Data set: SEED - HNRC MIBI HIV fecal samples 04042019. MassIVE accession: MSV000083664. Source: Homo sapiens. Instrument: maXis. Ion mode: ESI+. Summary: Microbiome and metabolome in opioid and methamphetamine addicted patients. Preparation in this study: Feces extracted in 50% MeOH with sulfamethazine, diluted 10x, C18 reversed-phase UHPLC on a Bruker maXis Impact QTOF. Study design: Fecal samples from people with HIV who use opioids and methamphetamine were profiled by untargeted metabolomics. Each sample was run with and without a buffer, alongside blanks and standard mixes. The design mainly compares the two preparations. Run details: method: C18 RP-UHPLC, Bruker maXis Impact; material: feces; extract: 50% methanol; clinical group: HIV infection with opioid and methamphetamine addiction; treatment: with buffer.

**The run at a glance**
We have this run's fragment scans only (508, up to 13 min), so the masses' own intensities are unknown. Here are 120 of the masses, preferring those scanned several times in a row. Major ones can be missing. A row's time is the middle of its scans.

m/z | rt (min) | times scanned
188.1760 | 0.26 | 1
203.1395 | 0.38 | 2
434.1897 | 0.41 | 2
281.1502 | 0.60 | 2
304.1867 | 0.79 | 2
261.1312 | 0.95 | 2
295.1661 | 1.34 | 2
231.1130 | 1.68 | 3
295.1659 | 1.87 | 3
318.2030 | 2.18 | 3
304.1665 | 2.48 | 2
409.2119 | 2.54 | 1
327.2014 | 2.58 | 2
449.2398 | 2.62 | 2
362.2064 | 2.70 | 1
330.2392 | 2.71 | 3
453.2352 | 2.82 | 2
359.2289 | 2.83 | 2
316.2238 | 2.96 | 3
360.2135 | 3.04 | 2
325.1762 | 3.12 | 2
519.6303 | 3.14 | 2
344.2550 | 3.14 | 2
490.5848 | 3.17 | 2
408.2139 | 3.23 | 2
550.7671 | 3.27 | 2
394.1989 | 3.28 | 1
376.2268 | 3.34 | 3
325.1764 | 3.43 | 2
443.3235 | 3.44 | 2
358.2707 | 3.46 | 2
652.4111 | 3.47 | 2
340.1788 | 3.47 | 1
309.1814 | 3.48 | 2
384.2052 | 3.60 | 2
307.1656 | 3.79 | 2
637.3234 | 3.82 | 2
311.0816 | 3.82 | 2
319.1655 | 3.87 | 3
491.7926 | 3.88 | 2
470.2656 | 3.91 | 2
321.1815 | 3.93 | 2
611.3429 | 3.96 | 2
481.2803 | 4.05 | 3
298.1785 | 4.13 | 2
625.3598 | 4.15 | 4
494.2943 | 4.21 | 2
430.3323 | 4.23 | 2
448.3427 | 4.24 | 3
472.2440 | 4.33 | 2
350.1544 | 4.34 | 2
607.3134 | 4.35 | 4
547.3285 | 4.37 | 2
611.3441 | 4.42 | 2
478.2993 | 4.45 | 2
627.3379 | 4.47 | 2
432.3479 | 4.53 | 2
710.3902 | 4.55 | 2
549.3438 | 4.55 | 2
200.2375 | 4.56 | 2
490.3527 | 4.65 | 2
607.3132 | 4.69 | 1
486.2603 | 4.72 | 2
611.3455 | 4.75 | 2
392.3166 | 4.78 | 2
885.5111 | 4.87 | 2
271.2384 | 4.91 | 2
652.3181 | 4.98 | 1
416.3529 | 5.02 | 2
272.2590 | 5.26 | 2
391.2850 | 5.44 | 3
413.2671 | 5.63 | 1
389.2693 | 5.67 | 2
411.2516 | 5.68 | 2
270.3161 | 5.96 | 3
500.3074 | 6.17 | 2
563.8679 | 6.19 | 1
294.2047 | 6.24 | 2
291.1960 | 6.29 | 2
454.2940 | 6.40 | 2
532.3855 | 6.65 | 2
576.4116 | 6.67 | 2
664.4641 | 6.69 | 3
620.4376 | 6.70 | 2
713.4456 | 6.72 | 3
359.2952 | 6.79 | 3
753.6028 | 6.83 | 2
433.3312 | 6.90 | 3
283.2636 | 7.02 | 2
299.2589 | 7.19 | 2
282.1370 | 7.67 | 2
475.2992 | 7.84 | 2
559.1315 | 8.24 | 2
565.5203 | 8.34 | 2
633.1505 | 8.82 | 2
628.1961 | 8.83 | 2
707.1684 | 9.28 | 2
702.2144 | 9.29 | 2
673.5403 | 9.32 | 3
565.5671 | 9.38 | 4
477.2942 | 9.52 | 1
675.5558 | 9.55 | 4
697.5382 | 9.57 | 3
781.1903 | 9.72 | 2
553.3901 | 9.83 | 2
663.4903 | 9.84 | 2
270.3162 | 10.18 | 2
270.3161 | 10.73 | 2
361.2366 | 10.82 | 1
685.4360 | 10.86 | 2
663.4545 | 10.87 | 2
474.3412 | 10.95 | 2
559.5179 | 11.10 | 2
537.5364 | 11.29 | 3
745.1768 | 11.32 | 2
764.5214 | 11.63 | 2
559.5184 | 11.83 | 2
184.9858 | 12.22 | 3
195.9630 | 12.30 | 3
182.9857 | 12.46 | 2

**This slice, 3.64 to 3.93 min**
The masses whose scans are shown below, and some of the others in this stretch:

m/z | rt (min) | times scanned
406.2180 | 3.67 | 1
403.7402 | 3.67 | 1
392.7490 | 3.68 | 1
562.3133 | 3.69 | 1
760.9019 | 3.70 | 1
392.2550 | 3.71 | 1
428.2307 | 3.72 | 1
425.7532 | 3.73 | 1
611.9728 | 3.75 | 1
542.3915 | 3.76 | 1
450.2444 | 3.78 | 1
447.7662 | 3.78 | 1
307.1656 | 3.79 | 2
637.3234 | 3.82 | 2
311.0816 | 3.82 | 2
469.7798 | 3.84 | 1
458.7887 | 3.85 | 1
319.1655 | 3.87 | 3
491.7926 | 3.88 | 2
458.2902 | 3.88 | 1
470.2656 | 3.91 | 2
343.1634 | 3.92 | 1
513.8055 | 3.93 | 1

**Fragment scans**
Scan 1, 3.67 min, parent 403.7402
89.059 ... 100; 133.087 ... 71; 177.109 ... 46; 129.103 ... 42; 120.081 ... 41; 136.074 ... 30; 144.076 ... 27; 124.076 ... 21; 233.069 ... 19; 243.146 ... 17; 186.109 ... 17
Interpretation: Small ions: 133.087 C6H13O3+, 124.076 C7H10NO+, 120.081 C8H10N+. Possible markers: 133.087 (polyethylene glycol unit), 120.081 (phenylalanine immonium). No formula scored well. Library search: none.

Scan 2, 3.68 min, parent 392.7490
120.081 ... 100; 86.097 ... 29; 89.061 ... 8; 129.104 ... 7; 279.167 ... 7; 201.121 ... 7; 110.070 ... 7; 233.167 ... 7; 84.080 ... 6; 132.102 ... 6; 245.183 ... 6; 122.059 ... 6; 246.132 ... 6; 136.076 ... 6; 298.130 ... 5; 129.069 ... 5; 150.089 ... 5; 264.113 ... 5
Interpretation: Small ions: 136.076 C8H10NO+, 132.102 C6H14NO2+, 120.081 C8H10N+, 86.097 C5H12N+. Possible markers: 120.081 (phenylalanine immonium), 86.097 (leucine or isoleucine immonium). No formula scored well. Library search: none.

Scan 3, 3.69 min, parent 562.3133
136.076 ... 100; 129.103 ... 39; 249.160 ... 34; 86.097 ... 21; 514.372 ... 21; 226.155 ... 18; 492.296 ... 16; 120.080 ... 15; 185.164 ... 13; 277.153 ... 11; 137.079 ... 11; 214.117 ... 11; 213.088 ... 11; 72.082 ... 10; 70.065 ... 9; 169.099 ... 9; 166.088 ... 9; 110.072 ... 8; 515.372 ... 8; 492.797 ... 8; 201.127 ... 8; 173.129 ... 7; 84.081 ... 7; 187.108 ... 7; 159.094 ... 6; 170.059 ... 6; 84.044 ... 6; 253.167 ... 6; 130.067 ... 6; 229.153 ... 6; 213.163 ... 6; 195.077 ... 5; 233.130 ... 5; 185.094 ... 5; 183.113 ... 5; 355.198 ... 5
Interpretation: Small ions: 173.129 C8H17N2O2+, 136.076 C8H10NO+, 129.103 C6H13N2O+, 110.072 C5H8N3+, 86.097 C5H12N+, 84.044 C4H6NO+, 70.065 C4H8N+. Possible markers: 136.076 (tyrosine immonium), 86.097 (leucine or isoleucine immonium). No formula scored well. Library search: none.

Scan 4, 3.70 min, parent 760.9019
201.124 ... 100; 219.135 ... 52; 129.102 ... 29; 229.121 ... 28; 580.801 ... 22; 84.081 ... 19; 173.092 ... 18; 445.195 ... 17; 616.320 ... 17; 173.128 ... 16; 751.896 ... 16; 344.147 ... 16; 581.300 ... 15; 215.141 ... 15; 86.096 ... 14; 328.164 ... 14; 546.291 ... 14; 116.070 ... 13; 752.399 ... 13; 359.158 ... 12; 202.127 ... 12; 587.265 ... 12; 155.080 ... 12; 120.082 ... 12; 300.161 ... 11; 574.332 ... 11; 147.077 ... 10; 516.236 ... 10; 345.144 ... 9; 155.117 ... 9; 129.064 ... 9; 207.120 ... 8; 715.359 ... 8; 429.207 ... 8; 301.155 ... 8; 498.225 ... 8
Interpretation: Small ions: 173.092 C7H13N2O3+, 116.070 C5H10NO2+, 84.081 C5H10N+. Possible markers: 84.081 (lysine or pipecolate immonium). No formula scored well. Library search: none.

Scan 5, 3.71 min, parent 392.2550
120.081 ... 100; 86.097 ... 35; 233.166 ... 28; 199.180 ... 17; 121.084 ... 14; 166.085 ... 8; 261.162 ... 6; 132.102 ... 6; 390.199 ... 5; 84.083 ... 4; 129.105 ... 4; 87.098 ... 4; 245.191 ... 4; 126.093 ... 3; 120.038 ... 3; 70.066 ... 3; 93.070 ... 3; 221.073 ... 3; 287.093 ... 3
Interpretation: [M+H]+ of C21H33N3O4; a weak lead is Phe-Leu-Ile, CCC(C)C(NC(=O)C(CC(C)C)NC(=O)C(N)Cc1ccccc1)C(=O)O or something close to it. Estimated probability 0.52. Class: Polypeptides.
Assigned peaks: 86.097 C5H12N+; 120.081 C8H10N+; 132.102 C6H14NO2+; 199.180 C11H23N2O+; 233.166 C14H21N2O+

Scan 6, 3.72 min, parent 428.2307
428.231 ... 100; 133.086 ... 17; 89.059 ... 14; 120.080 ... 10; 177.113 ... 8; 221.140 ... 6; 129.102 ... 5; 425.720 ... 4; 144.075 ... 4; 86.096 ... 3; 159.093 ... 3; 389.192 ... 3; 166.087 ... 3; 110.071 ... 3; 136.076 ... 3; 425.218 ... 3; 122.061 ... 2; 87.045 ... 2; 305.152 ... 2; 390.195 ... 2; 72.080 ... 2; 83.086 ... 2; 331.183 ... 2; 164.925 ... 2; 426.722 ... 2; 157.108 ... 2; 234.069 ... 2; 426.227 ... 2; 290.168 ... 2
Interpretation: Small ions: 166.087 C9H12NO2+, 136.076 C8H10NO+, 133.086 C6H13O3+, 86.096 C5H12N+, 83.086 C6H11+, 72.080 C4H10N+. Possible markers: 136.076 (tyrosine immonium), 133.086 (polyethylene glycol unit), 86.096 (leucine or isoleucine immonium). No formula scored well. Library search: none.

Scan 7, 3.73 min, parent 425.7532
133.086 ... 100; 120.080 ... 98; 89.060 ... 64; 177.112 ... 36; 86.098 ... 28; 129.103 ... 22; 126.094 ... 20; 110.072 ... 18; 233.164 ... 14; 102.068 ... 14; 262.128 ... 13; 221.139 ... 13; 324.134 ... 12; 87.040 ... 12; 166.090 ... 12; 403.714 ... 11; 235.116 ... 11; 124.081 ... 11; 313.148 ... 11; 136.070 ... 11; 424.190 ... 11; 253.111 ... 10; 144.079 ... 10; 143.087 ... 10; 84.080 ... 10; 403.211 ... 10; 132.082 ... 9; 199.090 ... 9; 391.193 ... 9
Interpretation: Small ions: 133.086 C6H13O3+, 129.103 C6H13N2O+, 89.060 C4H9O2+. Possible markers: 133.086 (polyethylene glycol unit), 89.060 (polyethylene glycol unit). No formula scored well. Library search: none.

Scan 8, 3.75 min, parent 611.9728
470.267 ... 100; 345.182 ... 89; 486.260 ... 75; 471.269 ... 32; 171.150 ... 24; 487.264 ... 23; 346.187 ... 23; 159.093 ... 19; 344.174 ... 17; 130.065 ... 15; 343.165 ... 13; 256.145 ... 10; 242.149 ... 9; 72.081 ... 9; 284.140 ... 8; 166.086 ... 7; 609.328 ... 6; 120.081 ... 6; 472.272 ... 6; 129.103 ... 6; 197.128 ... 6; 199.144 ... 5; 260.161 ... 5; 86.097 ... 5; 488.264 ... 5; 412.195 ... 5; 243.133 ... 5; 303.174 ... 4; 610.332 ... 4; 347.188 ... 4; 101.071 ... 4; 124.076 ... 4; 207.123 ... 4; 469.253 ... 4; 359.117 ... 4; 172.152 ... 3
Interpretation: Small ions: 130.065 C9H8N+, 129.103 C6H13N2O+, 120.081 C8H10N+, 72.081 C4H10N+. No formula scored well. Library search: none.

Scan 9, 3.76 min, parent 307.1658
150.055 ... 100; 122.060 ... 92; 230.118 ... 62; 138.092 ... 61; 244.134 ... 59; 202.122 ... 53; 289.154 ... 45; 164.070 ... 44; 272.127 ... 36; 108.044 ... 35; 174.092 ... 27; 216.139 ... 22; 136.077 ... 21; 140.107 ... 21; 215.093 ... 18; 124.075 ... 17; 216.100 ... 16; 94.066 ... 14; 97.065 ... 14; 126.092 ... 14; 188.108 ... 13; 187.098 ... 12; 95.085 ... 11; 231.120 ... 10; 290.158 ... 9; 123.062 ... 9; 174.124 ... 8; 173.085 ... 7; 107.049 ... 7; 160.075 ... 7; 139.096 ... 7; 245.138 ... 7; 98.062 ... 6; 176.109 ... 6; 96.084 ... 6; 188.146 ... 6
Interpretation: C16H23N2O4+; most likely C16H22N2O4 as [M+H]+. No structure assigned. Estimated probability 0.89.
Assigned peaks: 94.066 C6H8N+; 95.085 C7H11+; 97.065 C6H9O+; 107.049 C7H7O+; 108.044 C6H6NO+; 122.060 C7H8NO+; 126.092 C7H12NO+; 136.077 C8H10NO+; 138.092 C8H12NO+; 140.107 C8H14NO+; 150.055 C8H8NO2+; 160.075 C10H10NO+; 164.070 C9H10NO2+; 174.092 C11H12NO+; 188.108 C12H14NO+; 202.122 C13H16NO+; 216.139 C14H18NO+ (C2H5NO3 lost); 230.118 C14H16NO2+ (C2H7NO2 lost); 244.134 C15H18NO2+ (CH5NO2 lost)

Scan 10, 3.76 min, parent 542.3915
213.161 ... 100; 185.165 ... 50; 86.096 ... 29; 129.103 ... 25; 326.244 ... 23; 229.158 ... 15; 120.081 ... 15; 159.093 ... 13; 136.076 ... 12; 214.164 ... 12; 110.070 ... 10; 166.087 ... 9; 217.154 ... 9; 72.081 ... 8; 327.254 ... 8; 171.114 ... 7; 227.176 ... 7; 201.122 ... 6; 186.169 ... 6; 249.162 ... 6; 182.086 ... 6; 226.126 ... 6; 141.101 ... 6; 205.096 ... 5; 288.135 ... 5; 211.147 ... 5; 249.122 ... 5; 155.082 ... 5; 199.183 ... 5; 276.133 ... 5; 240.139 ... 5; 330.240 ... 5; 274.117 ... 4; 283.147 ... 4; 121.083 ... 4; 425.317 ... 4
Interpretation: Small ions: 171.114 C8H15N2O2+, 136.076 C8H10NO+, 120.081 C8H10N+, 86.096 C5H12N+, 72.081 C4H10N+. Possible markers: 86.096 (leucine or isoleucine immonium). No formula scored well. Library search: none.

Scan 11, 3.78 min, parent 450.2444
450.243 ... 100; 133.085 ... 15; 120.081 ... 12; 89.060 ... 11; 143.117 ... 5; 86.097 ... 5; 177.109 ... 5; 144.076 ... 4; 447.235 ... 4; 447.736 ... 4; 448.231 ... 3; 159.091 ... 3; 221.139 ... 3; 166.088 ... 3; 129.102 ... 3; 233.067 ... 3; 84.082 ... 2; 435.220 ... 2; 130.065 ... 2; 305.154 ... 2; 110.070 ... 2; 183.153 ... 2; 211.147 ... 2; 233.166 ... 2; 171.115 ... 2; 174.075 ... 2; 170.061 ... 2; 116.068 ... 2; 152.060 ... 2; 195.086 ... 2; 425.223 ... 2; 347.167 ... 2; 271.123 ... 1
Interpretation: Small ions: 120.081 C8H10N+, 89.060 C4H9O2+, 86.097 C5H12N+. Possible markers: 120.081 (phenylalanine immonium), 89.060 (polyethylene glycol unit), 86.097 (leucine or isoleucine immonium). No formula scored well. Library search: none.

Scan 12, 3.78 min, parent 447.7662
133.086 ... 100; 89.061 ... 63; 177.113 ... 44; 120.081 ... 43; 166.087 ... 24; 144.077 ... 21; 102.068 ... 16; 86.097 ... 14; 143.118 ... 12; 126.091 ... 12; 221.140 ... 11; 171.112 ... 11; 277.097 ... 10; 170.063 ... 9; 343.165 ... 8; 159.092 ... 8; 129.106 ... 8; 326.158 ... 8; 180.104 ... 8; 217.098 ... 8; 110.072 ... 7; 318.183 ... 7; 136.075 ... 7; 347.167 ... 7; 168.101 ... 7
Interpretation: Small ions: 159.092 C10H11N2+, 144.077 C5H10N3O2+, 143.118 C7H15N2O+, 136.075 C8H10NO+, 133.086 C6H13O3+, 126.091 C7H12NO+, 120.081 C8H10N+, 110.072 C5H8N3+. Possible markers: 133.086 (polyethylene glycol unit), 120.081 (phenylalanine immonium). No formula scored well. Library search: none.

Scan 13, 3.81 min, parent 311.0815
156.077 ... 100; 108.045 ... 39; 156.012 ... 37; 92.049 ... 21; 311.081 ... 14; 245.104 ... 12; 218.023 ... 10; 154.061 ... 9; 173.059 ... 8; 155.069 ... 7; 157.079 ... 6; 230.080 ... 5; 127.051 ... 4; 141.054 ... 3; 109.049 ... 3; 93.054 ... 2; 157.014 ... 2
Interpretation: Likely Sulfadimethoxine, COc1cc(NS(=O)(=O)c2ccc(N)cc2)nc(OC)n1 (C12H14N4O4S, [M+H]+). Estimated probability 0.79. Class: Benzene and substituted derivatives.
Ranked candidates for C12H14N4O4S [M+H]+: Sulfadimethoxine, COc1cc(NS(=O)(=O)c2ccc(N)cc2)nc(OC)n1 (0.79); sulphamoprine, COc1cc(OC)nc(NS(=O)(=O)c2ccc(N)cc2)n1 (0.09); Sulfadoxine, COc1ncnc(NS(=O)(=O)c2ccc(N)cc2)c1OC (0.05); not listed (0.07)
Assigned peaks: 92.049 C6H6N+; 108.045 C6H6NO+; 154.061 C6H8N3O2+; 156.012 C6H6NO2S+; 156.077 C6H10N3O2+; 218.023 C6H8N3O4S+ (C6H7N lost); 245.104 C12H13N4O2+ (H2O2S lost); 311.081 C12H15N4O4S+ precursor

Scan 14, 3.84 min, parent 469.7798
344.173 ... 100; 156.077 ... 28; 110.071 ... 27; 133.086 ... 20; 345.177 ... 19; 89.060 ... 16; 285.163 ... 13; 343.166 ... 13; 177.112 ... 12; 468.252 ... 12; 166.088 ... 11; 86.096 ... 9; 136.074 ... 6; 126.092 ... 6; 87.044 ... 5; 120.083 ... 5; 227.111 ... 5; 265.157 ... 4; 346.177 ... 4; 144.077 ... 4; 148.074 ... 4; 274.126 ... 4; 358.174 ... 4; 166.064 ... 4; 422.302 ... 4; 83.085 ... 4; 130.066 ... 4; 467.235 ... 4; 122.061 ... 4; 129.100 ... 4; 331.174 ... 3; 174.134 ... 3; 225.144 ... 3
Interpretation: Small ions: 156.077 C6H10N3O2+, 133.086 C6H13O3+, 86.096 C5H12N+. Possible markers: 133.086 (polyethylene glycol unit). No formula scored well. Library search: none.

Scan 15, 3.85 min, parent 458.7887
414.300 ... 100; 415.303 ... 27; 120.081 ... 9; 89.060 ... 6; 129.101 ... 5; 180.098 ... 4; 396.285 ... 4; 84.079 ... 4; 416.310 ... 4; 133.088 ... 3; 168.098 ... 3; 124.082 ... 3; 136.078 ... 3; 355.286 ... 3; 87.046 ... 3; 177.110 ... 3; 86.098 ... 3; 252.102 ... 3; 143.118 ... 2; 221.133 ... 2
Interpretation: Small ions: 120.081 C8H10N+, 89.060 C4H9O2+. No formula scored well. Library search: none.

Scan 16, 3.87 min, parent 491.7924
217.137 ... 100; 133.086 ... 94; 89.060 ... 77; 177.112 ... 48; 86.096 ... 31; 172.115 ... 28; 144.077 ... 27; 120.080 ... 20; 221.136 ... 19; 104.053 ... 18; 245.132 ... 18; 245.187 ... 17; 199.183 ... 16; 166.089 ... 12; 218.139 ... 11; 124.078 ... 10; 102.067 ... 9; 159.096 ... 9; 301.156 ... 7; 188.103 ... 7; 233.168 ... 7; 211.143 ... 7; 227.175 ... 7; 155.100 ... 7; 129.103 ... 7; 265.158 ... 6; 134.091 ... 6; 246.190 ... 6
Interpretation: Small ions: 144.077 C5H10N3O2+, 133.086 C6H13O3+, 102.067 C3H8N3O+, 89.060 C4H9O2+, 86.096 C5H12N+. Possible markers: 133.086 (polyethylene glycol unit), 89.060 (polyethylene glycol unit), 86.096 (leucine or isoleucine immonium). No formula scored well. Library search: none.

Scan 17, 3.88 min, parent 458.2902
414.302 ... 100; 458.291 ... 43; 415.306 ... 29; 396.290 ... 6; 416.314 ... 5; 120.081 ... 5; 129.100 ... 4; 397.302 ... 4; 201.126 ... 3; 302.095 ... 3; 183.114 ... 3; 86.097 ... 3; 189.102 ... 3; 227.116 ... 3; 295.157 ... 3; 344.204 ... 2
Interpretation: Tentative composition C27H40NO5+. Estimated probability 0.53.
Assigned peaks: 120.081 C8H10N+; 396.290 C26H38NO2+ (CH2O3 lost); 414.302 C26H40NO3+ (CO2 lost); 458.291 C27H40NO5+ precursor

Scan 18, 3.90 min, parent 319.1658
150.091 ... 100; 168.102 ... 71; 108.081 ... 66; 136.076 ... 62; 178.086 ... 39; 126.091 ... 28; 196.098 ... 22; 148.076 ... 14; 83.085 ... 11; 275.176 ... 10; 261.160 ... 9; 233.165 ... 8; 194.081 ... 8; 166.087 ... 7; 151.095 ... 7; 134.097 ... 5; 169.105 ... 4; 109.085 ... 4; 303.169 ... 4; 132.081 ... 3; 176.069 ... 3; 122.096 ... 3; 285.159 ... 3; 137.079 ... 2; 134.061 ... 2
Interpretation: Tentative composition C17H23N2O4+. Estimated probability 0.72.
Assigned peaks: 83.085 C6H11+; 108.081 C7H10N+; 126.091 C7H12NO+; 134.097 C9H12N+; 136.076 C8H10NO+; 148.076 C9H10NO+; 150.091 C9H12NO+; 166.087 C9H12NO2+; 168.102 C9H14NO2+; 178.086 C10H12NO2+; 194.081 C10H12NO3+; 196.098 C10H14NO3+; 233.165 C14H21N2O+ (C3H2O3 lost); 261.160 C15H21N2O2+ (C2H2O2 lost); 275.176 C16H23N2O2+ (CO2 lost)

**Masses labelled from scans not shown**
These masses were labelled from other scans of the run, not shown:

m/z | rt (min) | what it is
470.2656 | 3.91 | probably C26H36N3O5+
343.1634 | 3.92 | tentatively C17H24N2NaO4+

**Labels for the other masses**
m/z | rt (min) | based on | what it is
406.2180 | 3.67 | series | likely a PEG-type polymer or detergent, in a series 44.026 Da apart in neutral mass
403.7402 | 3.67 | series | likely a PEG-type polymer or detergent, in a series 44.026 Da apart in neutral mass
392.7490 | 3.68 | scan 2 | no label
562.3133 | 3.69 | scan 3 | no label
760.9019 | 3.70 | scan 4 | no label
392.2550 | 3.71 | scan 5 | tentatively Phe-Leu-Ile or an isomer, C21H33N3O4 [M+H]+
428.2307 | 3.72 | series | likely a PEG-type polymer or detergent, in a series 44.026 Da apart in neutral mass
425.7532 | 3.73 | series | likely a PEG-type polymer or detergent, in a series 44.026 Da apart in neutral mass
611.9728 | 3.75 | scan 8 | no label
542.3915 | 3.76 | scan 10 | no label
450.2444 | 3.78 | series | likely a PEG-type polymer or detergent, in a series 44.026 Da apart in neutral mass
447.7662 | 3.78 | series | likely a PEG-type polymer or detergent, in a series 44.026 Da apart in neutral mass
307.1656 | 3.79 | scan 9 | probably C16H22N2O4 [M+H]+
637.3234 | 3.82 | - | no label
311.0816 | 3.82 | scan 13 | likely Sulfadimethoxine, C12H14N4O4S [M+H]+, often an added standard
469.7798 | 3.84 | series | likely a PEG-type polymer or detergent, in a series 44.026 Da apart in neutral mass
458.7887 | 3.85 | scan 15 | no label
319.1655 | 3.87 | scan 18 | tentatively C17H23N2O4+
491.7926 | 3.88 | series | likely a PEG-type polymer or detergent, in a series 44.026 Da apart in neutral mass
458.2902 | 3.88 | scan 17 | tentatively C27H40NO5+
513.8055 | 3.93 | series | likely a PEG-type polymer or detergent, in a series 44.026 Da apart in neutral mass